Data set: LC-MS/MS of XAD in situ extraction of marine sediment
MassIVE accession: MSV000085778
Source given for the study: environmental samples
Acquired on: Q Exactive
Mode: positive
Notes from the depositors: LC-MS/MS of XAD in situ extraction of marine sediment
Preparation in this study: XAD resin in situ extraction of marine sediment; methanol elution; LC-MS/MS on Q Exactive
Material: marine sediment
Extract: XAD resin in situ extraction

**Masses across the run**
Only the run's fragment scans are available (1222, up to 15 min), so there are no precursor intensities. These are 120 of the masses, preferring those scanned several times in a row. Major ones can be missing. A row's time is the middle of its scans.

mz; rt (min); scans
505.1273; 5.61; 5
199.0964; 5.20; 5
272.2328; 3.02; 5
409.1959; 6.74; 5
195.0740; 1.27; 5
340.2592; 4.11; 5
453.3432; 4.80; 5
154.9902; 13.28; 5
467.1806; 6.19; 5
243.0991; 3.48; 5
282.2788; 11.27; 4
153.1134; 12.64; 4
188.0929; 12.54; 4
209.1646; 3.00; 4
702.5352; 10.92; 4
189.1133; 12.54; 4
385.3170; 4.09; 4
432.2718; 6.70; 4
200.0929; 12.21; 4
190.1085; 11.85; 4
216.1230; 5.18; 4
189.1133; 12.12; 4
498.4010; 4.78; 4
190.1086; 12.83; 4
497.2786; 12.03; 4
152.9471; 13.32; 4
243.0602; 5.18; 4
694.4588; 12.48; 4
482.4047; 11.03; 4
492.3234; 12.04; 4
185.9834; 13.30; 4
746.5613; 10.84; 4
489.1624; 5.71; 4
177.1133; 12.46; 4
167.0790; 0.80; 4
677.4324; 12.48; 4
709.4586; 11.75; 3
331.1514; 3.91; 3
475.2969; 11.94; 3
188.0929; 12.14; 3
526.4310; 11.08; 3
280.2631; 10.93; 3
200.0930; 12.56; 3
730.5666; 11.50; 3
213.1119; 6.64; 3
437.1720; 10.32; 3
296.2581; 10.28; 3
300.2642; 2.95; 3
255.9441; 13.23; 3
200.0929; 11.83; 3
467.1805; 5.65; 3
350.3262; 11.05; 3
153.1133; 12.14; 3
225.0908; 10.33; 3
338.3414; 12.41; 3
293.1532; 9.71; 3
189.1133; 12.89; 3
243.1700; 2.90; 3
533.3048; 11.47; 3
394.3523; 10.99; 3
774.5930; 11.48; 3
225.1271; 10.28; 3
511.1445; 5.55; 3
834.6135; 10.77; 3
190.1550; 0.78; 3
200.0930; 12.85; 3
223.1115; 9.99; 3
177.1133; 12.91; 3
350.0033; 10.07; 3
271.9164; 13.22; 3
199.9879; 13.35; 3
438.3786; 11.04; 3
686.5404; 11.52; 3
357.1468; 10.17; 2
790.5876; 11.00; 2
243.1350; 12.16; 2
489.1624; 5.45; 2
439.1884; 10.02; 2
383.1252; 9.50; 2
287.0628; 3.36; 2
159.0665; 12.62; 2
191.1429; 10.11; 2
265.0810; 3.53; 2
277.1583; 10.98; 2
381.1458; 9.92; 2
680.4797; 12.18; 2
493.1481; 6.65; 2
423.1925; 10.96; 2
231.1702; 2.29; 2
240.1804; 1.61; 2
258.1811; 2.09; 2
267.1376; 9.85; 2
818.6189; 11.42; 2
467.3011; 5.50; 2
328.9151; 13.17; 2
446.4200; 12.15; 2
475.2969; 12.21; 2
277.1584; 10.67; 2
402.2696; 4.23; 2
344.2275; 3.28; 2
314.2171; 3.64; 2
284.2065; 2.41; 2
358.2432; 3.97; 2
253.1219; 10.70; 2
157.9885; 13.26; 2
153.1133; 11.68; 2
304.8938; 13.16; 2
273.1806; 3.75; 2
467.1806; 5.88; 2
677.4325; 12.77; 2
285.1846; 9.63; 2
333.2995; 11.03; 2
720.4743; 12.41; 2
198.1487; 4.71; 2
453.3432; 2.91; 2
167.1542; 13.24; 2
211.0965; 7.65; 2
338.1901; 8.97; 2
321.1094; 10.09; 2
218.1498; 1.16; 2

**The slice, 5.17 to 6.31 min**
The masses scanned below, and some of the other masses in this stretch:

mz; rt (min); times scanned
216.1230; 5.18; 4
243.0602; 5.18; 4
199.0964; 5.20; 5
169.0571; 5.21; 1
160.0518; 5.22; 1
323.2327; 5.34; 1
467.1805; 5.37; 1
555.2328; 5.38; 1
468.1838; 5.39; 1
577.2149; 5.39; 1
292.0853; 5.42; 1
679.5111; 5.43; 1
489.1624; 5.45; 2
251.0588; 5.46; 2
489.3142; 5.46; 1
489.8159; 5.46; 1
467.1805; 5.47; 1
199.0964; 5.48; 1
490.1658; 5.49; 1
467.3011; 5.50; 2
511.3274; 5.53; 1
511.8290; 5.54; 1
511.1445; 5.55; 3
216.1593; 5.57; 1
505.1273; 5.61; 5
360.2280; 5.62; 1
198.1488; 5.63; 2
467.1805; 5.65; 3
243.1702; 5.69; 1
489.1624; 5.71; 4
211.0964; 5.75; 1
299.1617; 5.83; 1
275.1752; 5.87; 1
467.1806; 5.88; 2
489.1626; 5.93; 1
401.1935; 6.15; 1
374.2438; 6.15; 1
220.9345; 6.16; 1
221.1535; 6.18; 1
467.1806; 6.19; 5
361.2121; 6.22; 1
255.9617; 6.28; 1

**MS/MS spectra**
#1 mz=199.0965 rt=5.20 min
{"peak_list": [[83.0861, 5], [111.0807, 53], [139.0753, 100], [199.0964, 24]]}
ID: Composition C10H15O4+; not identified further.
Fragment ions: 199.0964 = C10H15O4+ precursor; 139.0753 = C8H11O2+ (C2H4O2 lost); 111.0807 = C7H11O+ (C3H4O3 lost); 83.0861 = C6H11+

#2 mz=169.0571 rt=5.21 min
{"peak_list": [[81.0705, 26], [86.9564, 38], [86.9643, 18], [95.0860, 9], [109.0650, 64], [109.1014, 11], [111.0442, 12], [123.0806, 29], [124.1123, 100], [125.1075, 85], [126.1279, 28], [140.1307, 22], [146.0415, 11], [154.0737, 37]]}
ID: By mass alone: 123.0806 C8H11O+, 109.0650 C7H9O+, 95.0860 C7H11+. Formula: undetermined. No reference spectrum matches.

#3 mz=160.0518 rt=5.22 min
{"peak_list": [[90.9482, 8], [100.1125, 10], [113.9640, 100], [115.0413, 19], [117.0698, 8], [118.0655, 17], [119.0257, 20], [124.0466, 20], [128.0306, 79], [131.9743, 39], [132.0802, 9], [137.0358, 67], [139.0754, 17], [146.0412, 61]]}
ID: Formula: undetermined. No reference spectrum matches.

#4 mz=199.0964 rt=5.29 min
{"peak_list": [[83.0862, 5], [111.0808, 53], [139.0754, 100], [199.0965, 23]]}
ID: Composition C10H15O4+; not identified further.
Fragment ions: 199.0965 = C10H15O4+ precursor; 139.0754 = C8H11O2+ (C2H4O2 lost); 111.0808 = C7H11O+ (C3H4O3 lost); 83.0862 = C6H11+

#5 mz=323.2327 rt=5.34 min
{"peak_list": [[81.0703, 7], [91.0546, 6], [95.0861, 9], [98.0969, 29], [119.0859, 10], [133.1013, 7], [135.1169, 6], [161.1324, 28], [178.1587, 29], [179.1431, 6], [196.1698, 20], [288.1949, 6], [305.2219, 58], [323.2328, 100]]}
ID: Composition C18H31N2O3+; not identified further.
Fragment ions: 323.2328 = C18H31N2O3+ precursor; 196.1698 = C12H22NO+; 179.1431 = C12H19O+; 178.1587 = C12H20N+; 161.1324 = C12H17+; 135.1169 = C10H15+; 133.1013 = C10H13+; 119.0859 = C9H11+; 98.0969 = C6H12N+; 95.0861 = C7H11+; 91.0546 = C7H7+; 81.0703 = C6H9+

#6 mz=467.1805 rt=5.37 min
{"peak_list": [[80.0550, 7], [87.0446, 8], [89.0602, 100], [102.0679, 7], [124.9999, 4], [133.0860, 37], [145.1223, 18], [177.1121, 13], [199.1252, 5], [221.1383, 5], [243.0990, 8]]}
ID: Composition C16H37O11P2+; not identified further.
Fragment ions: 243.0990 = C8H20O6P+; 221.1383 = C10H21O5+; 177.1121 = C8H17O4+; 145.1223 = C8H17O2+; 133.0860 = C6H13O3+; 124.9999 = C2H6O4P+; 89.0602 = C4H9O2+; 87.0446 = C4H7O2+

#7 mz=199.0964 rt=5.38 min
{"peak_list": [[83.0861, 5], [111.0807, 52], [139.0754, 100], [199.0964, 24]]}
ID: Composition C10H15O4+; not identified further.
Fragment ions: 199.0964 = C10H15O4+ precursor; 139.0754 = C8H11O2+ (C2H4O2 lost); 111.0807 = C7H11O+ (C3H4O3 lost); 83.0861 = C6H11+

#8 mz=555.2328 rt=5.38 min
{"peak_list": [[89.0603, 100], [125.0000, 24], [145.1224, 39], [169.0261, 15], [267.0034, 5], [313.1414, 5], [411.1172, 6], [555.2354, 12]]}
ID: By mass alone: 145.1224 C8H17O2+, 89.0603 C4H9O2+. Commonly read as 89.0603 (polyethylene glycol unit), though other structures fit. Formula: undetermined. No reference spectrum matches.

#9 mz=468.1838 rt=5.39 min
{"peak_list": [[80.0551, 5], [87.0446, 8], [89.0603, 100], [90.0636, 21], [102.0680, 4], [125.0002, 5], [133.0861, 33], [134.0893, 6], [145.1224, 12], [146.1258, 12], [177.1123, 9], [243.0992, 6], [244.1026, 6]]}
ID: Composition C16H37O11P2+; not identified further. The selected precursor is its M+1 isotope peak.

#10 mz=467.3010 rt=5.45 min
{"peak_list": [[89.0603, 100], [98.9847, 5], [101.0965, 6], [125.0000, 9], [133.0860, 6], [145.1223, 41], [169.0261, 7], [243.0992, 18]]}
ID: By mass alone: 145.1223 C8H17O2+, 133.0860 C6H13O3+, 101.0965 C6H13O+, 89.0603 C4H9O2+. Commonly read as 89.0603 (polyethylene glycol unit), though other structures fit. Formula: undetermined. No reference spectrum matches.

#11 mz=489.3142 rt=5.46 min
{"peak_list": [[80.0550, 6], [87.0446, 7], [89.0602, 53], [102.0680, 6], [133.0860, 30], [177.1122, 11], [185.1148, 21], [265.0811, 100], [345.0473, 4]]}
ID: By mass alone: 133.0860 C6H13O3+, 89.0602 C4H9O2+, 87.0446 C4H7O2+. Commonly read as 133.0860 (polyethylene glycol unit), 89.0602 (polyethylene glycol unit), though other structures fit. Formula: undetermined. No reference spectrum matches.

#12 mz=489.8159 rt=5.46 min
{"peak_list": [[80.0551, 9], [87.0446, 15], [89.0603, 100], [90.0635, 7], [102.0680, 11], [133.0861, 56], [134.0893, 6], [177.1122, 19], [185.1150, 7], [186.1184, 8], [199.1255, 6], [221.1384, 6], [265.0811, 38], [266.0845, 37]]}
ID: By mass alone: 133.0861 C6H13O3+, 89.0603 C4H9O2+, 87.0446 C4H7O2+. Commonly read as 133.0861 (polyethylene glycol unit), 89.0603 (polyethylene glycol unit), though other structures fit. Formula: undetermined. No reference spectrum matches.

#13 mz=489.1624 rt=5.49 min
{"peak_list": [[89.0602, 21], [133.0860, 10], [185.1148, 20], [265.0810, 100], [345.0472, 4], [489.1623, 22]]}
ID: Ion C16H36NaO11P2+, likely [M+Na]+ of C16H36O11P2; structure open.
Possible structures for C16H36O11P2 [M+Na]+ (probability): CCCCOCCOCCOP(=O)(O)OP(=O)(O)OCCOCCOCCCC (in silico) (0.21); other (0.79)
Fragment ions: 489.1623 = C16H36NaO11P2+ precursor; 265.0810 = C8H19NaO6P+; 185.1148 = C8H18NaO3+; 133.0860 = C6H13O3+; 89.0602 = C4H9O2+

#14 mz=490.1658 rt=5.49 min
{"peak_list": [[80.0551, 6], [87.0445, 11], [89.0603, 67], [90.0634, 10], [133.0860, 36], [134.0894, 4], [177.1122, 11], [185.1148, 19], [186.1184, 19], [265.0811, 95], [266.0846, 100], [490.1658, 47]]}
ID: Ion C16H36NaO11P2+, likely [M+Na]+ of C16H36O11P2; structure open. The selected precursor is its M+1 isotope peak.

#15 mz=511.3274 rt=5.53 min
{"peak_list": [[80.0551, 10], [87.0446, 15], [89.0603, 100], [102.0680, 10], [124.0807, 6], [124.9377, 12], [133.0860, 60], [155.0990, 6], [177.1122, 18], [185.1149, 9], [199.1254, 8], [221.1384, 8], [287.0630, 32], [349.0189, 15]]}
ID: By mass alone: 133.0860 C6H13O3+, 89.0603 C4H9O2+, 87.0446 C4H7O2+. Commonly read as 133.0860 (polyethylene glycol unit), 89.0603 (polyethylene glycol unit), though other structures fit. Formula: undetermined. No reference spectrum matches.

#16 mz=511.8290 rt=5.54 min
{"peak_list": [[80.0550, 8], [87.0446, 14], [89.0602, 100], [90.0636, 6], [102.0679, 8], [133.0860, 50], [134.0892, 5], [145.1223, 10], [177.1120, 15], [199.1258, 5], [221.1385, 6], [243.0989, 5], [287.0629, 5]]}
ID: By mass alone: 145.1223 C8H17O2+, 133.0860 C6H13O3+, 89.0602 C4H9O2+, 87.0446 C4H7O2+. Commonly read as 133.0860 (polyethylene glycol unit), 89.0602 (polyethylene glycol unit), though other structures fit. Formula: undetermined. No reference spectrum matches.

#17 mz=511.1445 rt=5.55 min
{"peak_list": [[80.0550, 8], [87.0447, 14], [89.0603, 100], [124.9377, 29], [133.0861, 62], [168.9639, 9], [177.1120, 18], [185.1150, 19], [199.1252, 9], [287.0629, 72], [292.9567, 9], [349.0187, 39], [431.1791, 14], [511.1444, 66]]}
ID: Precursor loses HPO3 to 431.1791. By mass alone: 133.0861 C6H13O3+, 89.0603 C4H9O2+, 87.0447 C4H7O2+. Commonly read as 133.0861 (polyethylene glycol unit), 89.0603 (polyethylene glycol unit), though other structures fit. Formula: undetermined. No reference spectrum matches.

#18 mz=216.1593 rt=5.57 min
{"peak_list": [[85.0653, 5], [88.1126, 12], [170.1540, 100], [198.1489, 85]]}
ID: Ion C11H22NO3+, likely [M+H]+ of C11H21NO3; structure open.
Possible structures for C11H21NO3 [M+H]+ (probability): 6-oxo-6-(pentylamino)hexanoic acid, CCCCCNC(=O)CCCCC(=O)O (0.39); 6-(3-methylbutylamino)-6-oxohexanoic acid, CC(C)CCNC(=O)CCCCC(=O)O (0.19); 6-(2-methylbutylamino)-6-oxohexanoic acid, CCC(C)CNC(=O)CCCCC(=O)O (0.09); other (0.33)
Fragment ions: 198.1489 = C11H20NO2+ (H2O lost); 170.1540 = C10H20NO+ (CH2O2 lost); 88.1126 = C5H14N+; 85.0653 = C5H9O+

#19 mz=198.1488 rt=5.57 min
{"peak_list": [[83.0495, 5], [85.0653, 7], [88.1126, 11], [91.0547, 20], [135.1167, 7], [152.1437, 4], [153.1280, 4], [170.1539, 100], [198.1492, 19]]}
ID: Elutes with scan 18, and the two masses fit one molecule, C11H21NO3, as [M+H]+ there and [M+H-H2O]+ here. So this ion is probably C11H20NO2+.
Fragment ions: 198.1492 = C11H20NO2+ precursor; 170.1539 = C10H20NO+ (CO lost); 153.1280 = C10H17O+ (CH3NO lost); 152.1437 = C10H18N+ (CH2O2 lost); 135.1167 = C10H15+ (CH5NO2 lost); 91.0547 = C7H7+; 88.1126 = C5H14N+; 85.0653 = C5H9O+; 83.0495 = C5H7O+

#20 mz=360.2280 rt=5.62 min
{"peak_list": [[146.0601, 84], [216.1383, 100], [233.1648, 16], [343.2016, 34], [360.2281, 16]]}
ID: Ion C20H30N3O3+, likely [M+H]+ of C20H29N3O3; structure open.
Fragment ions: 360.2281 = C20H30N3O3+ precursor; 343.2016 = C20H27N2O3+ (NH3 lost); 233.1648 = C14H21N2O+; 216.1383 = C14H18NO+; 146.0601 = C9H8NO+

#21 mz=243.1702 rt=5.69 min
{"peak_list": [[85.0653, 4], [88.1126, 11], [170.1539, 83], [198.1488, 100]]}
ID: Ion C12H23N2O3+, likely [M+H]+ of C12H22N2O3; structure open.
Fragment ions: 198.1488 = C11H20NO2+ (CH3NO lost); 170.1539 = C10H20NO+ (C2H3NO2 lost); 88.1126 = C5H14N+; 85.0653 = C5H9O+

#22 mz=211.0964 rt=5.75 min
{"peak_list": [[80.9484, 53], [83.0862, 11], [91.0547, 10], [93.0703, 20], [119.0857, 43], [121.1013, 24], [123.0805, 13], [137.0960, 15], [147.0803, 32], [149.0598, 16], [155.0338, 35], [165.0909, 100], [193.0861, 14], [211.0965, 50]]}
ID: Ion C11H15O4+, likely [M+H]+ of C11H14O4; structure open.
Fragment ions: 211.0965 = C11H15O4+ precursor; 193.0861 = C11H13O3+ (H2O lost); 165.0909 = C10H13O2+ (CH2O2 lost); 155.0338 = C7H7O4+ (C4H8 lost); 149.0598 = C9H9O2+ (C2H6O2 lost); 147.0803 = C10H11O+ (CH2O2 + H2O lost); 137.0960 = C9H13O+ (C2H2O3 lost); 123.0805 = C8H11O+ (C3H4O3 lost); 121.1013 = C9H13+ (C2H2O4 lost); 119.0857 = C9H11+ (C2H4O4 lost); 93.0703 = C7H9+; 91.0547 = C7H7+; 83.0862 = C6H11+

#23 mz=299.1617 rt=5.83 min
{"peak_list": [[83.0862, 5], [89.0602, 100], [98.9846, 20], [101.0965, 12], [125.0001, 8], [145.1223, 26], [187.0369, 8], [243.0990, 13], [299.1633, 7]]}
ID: Precursor loses C4H8 to 243.0990. Candidate ion formulas, none certain: C12H28O6P+, score 0.65; C17H24NaO3+, score 0.09. Top candidate: [M+H]+ of C12H27O6P. Assuming C12H28O6P+: assigned product ions: 243.0990 C8H20O6P+, 187.0369 C4H12O6P+, 145.1223 C8H17O2+, 125.0001 C2H6O4P+, 101.0965 C6H13O+, 98.9846 H4O4P+, 89.0602 C4H9O2+, 83.0862 C6H11+. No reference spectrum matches.

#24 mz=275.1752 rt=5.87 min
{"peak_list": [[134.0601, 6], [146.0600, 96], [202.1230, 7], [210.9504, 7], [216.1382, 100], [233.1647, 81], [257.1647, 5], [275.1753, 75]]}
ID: Ion C16H23N2O2+, likely [M+H]+ of C16H22N2O2; structure open.
Possible structures for C16H22N2O2 [M+H]+ (probability): CC(=O)NCCCCCCc1c[nH]c2ccc(O)cc12 (in silico) (0.10); other (0.90)
Fragment ions: 275.1753 = C16H23N2O2+ precursor; 257.1647 = C16H21N2O+ (H2O lost); 233.1647 = C14H21N2O+ (C2H2O lost); 216.1382 = C14H18NO+ (C2H5NO lost); 202.1230 = C13H16NO+ (C3H7NO lost); 146.0600 = C9H8NO+; 134.0601 = C8H8NO+

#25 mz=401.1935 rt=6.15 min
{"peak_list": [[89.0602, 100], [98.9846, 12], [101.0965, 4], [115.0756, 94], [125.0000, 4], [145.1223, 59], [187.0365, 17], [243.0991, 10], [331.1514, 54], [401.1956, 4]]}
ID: By mass alone: 145.1223 C8H17O2+, 115.0756 C6H11O2+, 89.0602 C4H9O2+. Commonly read as 89.0602 (polyethylene glycol unit), though other structures fit. Formula: undetermined. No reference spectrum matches.

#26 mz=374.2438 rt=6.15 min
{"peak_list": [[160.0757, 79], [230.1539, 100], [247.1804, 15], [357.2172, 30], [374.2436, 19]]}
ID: Composition C21H32N3O3+; not identified further.
Fragment ions: 374.2436 = C21H32N3O3+ precursor; 247.1804 = C15H23N2O+; 230.1539 = C15H20NO+; 160.0757 = C10H10NO+

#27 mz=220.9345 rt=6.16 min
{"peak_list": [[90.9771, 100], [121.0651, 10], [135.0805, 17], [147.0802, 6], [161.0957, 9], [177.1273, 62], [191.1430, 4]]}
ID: Formula: undetermined. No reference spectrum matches.

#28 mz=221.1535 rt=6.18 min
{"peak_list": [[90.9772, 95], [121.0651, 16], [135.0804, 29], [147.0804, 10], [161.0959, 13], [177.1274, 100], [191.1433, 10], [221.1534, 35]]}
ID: Ion C14H21O2+, likely [M+H]+ of C14H20O2; structure open.
Fragment ions: 221.1534 = C14H21O2+ precursor; 191.1433 = C13H19O+ (CH2O lost); 177.1274 = C12H17O+ (C2H4O lost); 161.0959 = C11H13O+ (C3H8O lost); 147.0804 = C10H11O+ (C4H10O lost); 135.0804 = C9H11O+ (C5H10O lost); 121.0651 = C8H9O+

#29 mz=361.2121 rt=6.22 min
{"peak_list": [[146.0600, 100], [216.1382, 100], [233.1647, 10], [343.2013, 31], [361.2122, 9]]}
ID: Ion C20H29N2O4+, likely [M+H]+ of C20H28N2O4; structure open.
Fragment ions: 361.2122 = C20H29N2O4+ precursor; 233.1647 = C14H21N2O+; 216.1382 = C14H18NO+; 146.0600 = C9H8NO+

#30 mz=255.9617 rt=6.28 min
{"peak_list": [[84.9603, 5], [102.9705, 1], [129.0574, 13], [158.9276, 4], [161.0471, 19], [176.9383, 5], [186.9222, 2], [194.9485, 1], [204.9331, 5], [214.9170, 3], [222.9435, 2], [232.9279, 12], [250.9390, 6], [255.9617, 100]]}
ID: Likely inorganic or metal-containing ion.

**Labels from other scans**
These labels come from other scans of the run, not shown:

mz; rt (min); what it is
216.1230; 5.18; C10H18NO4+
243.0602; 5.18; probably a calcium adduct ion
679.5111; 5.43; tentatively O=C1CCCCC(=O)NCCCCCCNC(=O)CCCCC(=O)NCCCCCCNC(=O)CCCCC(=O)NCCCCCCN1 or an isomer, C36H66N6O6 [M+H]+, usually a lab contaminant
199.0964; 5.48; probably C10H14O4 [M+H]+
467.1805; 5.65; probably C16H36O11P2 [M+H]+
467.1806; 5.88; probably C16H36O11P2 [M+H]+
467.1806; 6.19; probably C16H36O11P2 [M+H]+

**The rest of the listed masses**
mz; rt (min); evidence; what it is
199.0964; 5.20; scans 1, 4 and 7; C10H15O4+
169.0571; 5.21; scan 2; unknown
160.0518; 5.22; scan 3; unknown
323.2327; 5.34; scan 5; C18H31N2O3+
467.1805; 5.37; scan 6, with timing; probably [M+H]+ of the molecule that gives 489.1624 (C16H36O11P2)
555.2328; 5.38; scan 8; unknown
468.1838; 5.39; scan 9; perhaps an isotope peak of C16H37O11P2+
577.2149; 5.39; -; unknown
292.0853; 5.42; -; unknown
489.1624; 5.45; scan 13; probably C16H36O11P2 [M+Na]+
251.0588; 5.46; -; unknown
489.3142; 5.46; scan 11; unknown
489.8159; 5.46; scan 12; unknown
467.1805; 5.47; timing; probably [M+H]+ of the molecule that gives 489.1624 (C16H36O11P2)
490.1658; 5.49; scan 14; perhaps an isotope peak of C16H36NaO11P2+
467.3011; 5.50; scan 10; unknown
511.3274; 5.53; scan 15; unknown
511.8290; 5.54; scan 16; unknown
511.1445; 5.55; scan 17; unknown
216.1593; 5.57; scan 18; probably C11H21NO3 [M+H]+
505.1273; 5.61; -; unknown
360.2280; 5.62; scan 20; probably C20H29N3O3 [M+H]+
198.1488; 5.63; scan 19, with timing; probably [M+H-H2O]+ of the molecule that gives 216.1593 (C11H21NO3)
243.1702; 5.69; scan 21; probably C12H22N2O3 [M+H]+
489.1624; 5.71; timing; probably [M+Na]+ of the molecule that gives 467.1805 (C16H36O11P2)
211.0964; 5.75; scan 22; probably C11H14O4 [M+H]+
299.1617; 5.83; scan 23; unknown
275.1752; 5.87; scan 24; probably C16H22N2O2 [M+H]+
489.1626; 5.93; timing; probably [M+Na]+ of the molecule that gives 467.1806 (C16H36O11P2)
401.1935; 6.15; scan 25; unknown
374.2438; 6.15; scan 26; C21H32N3O3+
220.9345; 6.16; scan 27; unknown
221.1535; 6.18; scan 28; probably C14H20O2 [M+H]+
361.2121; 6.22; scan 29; probably C20H28N2O4 [M+H]+
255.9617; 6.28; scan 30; probably an inorganic or metal-containing ion

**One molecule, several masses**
- At 5.45 min, 3 masses probably come from one molecule, C16H36O11P2: 489.1624 [M+Na]+, 467.1805 [M+H]+ and 467.1805 [M+H]+.
- At 5.57 min, 2 masses probably come from one molecule, C11H21NO3: 216.1593 [M+H]+ and 198.1488 [M+H-H2O]+.
- At 5.65 min, 2 masses probably come from one molecule, C16H36O11P2: 467.1805 [M+H]+ and 489.1624 [M+Na]+.
- At 5.88 min, 2 masses probably come from one molecule, C16H36O11P2: 467.1806 [M+H]+ and 489.1626 [M+Na]+.